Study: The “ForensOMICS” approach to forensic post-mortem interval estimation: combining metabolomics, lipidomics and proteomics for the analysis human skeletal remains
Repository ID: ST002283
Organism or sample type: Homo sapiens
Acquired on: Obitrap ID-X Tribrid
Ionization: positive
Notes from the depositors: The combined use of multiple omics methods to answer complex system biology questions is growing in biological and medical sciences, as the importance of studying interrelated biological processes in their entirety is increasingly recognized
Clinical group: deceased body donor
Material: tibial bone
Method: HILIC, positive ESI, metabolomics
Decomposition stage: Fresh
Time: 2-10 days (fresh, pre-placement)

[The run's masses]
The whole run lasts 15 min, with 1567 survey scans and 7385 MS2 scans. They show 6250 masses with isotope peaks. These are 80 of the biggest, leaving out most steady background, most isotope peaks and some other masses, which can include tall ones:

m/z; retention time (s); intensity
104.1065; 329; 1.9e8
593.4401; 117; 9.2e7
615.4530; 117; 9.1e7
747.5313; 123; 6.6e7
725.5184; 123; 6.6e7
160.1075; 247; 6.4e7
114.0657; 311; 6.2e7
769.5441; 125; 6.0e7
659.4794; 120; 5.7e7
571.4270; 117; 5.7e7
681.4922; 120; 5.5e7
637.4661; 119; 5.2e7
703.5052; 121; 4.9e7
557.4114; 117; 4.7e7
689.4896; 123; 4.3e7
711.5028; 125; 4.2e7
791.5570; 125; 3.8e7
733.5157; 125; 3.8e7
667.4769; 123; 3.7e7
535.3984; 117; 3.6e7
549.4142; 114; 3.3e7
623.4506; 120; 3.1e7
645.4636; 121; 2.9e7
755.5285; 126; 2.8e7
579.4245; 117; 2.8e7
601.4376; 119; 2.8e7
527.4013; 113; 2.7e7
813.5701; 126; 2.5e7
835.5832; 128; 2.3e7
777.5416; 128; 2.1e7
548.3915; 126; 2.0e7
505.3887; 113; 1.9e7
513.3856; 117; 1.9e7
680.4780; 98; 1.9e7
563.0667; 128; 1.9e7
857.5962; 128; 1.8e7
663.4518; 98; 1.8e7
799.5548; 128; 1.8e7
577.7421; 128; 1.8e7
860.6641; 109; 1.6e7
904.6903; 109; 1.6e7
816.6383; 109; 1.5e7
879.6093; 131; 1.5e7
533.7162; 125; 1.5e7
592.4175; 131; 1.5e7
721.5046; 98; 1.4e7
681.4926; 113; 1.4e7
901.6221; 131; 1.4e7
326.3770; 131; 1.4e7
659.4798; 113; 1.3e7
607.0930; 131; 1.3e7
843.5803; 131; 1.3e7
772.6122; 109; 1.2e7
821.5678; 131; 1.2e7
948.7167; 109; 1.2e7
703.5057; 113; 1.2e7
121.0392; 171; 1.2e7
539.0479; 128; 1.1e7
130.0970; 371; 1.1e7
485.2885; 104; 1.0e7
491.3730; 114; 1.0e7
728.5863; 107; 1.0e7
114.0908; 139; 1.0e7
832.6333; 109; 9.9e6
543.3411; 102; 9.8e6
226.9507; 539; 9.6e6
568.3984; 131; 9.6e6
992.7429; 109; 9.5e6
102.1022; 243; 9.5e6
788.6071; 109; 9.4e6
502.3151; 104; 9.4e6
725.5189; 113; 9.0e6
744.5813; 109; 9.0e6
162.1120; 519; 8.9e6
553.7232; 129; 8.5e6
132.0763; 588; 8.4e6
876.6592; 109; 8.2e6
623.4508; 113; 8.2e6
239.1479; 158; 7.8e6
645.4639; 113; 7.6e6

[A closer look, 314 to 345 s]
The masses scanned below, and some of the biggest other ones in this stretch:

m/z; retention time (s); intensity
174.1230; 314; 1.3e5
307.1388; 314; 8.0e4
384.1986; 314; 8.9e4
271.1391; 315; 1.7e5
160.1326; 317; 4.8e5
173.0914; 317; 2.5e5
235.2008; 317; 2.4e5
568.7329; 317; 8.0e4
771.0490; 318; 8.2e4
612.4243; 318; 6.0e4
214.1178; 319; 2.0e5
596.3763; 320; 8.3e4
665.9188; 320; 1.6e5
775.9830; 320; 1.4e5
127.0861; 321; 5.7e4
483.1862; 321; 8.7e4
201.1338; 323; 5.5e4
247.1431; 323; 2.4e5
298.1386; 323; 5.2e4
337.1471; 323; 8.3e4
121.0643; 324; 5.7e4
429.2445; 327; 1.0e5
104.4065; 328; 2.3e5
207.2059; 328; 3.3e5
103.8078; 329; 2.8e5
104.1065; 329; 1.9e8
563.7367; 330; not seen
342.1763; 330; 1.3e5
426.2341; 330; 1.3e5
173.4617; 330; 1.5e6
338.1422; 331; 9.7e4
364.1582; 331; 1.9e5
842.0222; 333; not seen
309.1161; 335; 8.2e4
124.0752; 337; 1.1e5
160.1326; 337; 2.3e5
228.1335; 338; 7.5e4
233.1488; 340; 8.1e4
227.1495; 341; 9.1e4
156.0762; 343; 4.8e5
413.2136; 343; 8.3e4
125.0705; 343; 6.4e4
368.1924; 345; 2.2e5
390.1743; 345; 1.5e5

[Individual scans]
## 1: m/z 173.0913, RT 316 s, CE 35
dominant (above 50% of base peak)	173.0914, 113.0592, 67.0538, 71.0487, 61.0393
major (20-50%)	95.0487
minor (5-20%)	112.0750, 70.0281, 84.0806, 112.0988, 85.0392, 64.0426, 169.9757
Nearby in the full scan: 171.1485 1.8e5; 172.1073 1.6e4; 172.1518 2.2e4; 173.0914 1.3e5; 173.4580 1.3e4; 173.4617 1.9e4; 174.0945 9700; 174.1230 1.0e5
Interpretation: C7H13N2O3+; most likely C7H12N2O3 as [M+H]+. No structure assigned. (p = 0.85)

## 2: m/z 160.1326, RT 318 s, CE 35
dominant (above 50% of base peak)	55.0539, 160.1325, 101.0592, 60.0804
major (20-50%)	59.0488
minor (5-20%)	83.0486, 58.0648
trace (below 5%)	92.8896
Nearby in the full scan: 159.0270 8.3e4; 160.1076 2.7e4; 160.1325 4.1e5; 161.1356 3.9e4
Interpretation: Ion formula C8H18NO2+; adduct and structure open. May be an in-source fragment. (p = 1.00)

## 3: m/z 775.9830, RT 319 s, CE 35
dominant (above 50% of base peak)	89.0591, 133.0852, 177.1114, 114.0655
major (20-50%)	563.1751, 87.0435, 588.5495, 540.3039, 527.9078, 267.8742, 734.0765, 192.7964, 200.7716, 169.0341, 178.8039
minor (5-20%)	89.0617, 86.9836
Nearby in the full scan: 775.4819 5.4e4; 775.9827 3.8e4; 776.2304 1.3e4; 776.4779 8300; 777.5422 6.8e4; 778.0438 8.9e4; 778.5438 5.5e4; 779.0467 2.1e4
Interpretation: Not annotated. The spectrum may be mixed.

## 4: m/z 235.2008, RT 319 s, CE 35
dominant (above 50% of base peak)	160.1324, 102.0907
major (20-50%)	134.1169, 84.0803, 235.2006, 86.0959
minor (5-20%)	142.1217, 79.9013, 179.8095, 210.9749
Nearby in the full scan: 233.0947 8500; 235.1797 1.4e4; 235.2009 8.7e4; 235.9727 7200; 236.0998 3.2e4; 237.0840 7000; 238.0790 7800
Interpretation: Tentatively 1-[2-[bis(2-hydroxypropyl)amino]ethylamino]propan-2-ol, CC(O)CNCCN(CC(C)O)CC(C)O (C11H26N2O3, [M+H]+). (p = 0.60).
Candidates for C11H26N2O3 [M+H]+, with the chance of each:
0.60 1-[2-[bis(2-hydroxypropyl)amino]ethylamino]propan-2-ol, CC(O)CNCCN(CC(C)O)CC(C)O
0.40 something else

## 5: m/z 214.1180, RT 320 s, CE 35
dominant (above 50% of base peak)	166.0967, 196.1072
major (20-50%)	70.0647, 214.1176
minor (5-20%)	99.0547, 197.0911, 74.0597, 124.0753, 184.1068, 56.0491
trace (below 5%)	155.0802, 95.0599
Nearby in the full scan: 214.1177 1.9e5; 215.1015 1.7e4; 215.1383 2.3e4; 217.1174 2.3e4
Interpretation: C9H16N3O3+; most likely C9H15N3O3 as [M+H]+. No structure assigned. (p = 0.74)

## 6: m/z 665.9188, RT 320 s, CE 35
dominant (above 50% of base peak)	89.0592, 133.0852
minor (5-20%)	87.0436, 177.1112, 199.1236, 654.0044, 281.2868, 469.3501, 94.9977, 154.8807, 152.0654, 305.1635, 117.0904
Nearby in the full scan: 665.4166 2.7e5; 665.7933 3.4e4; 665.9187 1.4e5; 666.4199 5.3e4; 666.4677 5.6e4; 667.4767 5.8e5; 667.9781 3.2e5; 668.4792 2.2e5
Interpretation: Unknown. The spectrum may be mixed.

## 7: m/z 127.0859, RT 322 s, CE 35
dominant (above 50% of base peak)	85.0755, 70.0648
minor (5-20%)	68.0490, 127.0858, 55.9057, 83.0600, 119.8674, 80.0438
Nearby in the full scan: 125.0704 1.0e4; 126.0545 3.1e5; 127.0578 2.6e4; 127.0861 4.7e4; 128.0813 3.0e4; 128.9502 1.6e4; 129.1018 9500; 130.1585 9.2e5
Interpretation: Ion formula C6H11N2O+; adduct and structure open. (p = 1.00)

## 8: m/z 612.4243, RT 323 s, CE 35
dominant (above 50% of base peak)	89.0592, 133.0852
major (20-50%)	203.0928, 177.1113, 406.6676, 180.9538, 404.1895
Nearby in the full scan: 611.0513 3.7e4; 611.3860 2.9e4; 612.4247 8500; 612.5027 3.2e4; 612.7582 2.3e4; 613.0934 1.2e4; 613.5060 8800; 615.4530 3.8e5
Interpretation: No confident match or formula. The spectrum may be mixed.

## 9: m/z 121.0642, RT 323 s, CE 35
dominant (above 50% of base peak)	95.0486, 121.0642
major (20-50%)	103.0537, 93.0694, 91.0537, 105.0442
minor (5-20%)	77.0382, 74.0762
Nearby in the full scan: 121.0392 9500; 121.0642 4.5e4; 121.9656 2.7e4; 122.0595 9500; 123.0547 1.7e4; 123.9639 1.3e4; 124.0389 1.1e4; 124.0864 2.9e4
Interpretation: Ion formula C8H9O+; adduct and structure open. (p = 1.00)

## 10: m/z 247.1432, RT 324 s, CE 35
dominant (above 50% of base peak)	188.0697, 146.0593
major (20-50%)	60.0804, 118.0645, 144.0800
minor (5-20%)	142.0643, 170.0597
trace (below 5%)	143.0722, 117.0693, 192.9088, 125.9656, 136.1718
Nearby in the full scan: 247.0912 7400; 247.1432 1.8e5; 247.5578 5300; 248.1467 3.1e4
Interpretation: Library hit: Hypaphorine; C14H18N2O2; [M+H]+; C[N+](C)(C)C(Cc1c[nH]c2ccccc12)C(=O)[O-]. A positional isomer or stereoisomer could give the same spectrum.

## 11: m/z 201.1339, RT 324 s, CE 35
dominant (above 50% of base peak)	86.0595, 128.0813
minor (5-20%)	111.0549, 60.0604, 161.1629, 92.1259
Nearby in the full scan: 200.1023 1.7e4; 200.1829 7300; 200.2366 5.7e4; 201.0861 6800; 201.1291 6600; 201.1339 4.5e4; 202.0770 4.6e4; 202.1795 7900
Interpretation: Ion formula C8H17N4O2+; adduct and structure open. (p = 0.99)

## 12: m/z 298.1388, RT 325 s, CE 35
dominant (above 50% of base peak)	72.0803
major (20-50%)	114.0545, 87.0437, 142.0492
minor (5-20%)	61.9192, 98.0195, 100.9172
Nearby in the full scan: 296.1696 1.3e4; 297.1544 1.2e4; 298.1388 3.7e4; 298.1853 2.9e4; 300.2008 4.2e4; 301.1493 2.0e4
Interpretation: Ion formula C13H20N3O5+; adduct and structure open. (p = 0.97)

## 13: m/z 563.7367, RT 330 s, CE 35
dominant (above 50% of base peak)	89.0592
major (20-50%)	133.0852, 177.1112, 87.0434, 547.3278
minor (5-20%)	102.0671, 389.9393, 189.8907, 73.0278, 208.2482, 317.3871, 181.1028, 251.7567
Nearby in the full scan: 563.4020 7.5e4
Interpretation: Not annotated.

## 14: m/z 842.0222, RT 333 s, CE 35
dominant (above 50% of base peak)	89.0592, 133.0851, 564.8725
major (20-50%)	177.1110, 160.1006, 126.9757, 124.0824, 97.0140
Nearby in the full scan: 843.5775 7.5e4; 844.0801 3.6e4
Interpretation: Not annotated.

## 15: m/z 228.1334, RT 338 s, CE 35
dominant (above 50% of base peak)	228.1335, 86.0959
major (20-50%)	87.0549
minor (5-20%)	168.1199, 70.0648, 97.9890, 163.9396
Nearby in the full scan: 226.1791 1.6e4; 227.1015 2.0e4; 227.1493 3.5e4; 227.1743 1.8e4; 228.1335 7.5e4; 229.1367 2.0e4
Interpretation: Best ion formula, uncertain: C10H18N3O3+. Another ion of the same compound would help confirm this. (p = 0.89)

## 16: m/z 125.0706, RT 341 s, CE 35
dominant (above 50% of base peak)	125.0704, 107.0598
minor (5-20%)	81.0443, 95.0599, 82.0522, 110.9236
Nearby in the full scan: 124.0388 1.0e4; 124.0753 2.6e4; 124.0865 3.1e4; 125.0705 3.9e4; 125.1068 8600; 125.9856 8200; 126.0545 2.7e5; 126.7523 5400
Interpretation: C6H9N2O+; most likely C6H8N2O as [M+H]+. No structure assigned. (p = 0.95).
Candidates for C6H8N2O [M+H]+, with the chance of each:
0.27 6,7-dihydro-5H-pyrrolo[1,2-a]imidazol-6-ol, OC1Cc2nccn2C1
0.08 3-(1H-imidazol-5-yl)prop-1-en-1-ol, OC=CCc1cnc[nH]1
0.65 something else

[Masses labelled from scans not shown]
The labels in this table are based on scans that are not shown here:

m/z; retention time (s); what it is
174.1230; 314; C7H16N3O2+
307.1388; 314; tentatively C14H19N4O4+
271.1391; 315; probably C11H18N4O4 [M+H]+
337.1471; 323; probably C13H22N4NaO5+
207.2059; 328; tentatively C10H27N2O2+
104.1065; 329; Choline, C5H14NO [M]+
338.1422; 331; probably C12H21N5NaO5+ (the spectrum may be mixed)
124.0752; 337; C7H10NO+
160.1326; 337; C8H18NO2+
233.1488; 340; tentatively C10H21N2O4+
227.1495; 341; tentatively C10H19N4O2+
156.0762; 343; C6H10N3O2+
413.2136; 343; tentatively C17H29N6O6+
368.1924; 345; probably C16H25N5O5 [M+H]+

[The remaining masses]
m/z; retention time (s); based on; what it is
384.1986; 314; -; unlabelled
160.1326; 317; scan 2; C8H18NO2+
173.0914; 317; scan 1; probably C7H12N2O3 [M+H]+
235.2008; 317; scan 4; tentatively 1-[2-[bis(2-hydroxypropyl)amino]ethylamino]propan-2-ol, C11H26N2O3 [M+H]+, usually a lab contaminant
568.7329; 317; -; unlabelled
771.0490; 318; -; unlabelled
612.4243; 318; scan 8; unlabelled
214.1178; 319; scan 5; probably C9H15N3O3 [M+H]+
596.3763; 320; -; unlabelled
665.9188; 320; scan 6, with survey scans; probably an isotope peak of 665.4170
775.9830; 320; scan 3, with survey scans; probably an isotope peak of 775.4823
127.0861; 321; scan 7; C6H11N2O+
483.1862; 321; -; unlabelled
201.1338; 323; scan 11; C8H17N4O2+
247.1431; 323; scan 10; putatively Hypaphorine, C14H18N2O2 [M+H]+
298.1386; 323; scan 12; C13H20N3O5+
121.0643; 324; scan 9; C8H9O+
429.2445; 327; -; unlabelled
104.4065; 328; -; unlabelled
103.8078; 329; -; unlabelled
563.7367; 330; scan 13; unlabelled
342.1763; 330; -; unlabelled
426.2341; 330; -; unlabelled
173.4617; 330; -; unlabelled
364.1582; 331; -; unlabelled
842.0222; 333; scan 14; unlabelled
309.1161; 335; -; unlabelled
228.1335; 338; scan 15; tentatively C10H18N3O3+
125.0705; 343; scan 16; probably C6H8N2O [M+H]+
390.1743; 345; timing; probably [M+Na]+ of the molecule that gives 368.1924 (C16H25N5O5)

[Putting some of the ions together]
- At 345 s, 2 masses probably come from one molecule, C16H25N5O5: 368.1924 [M+H]+ and 390.1743 [M+Na]+.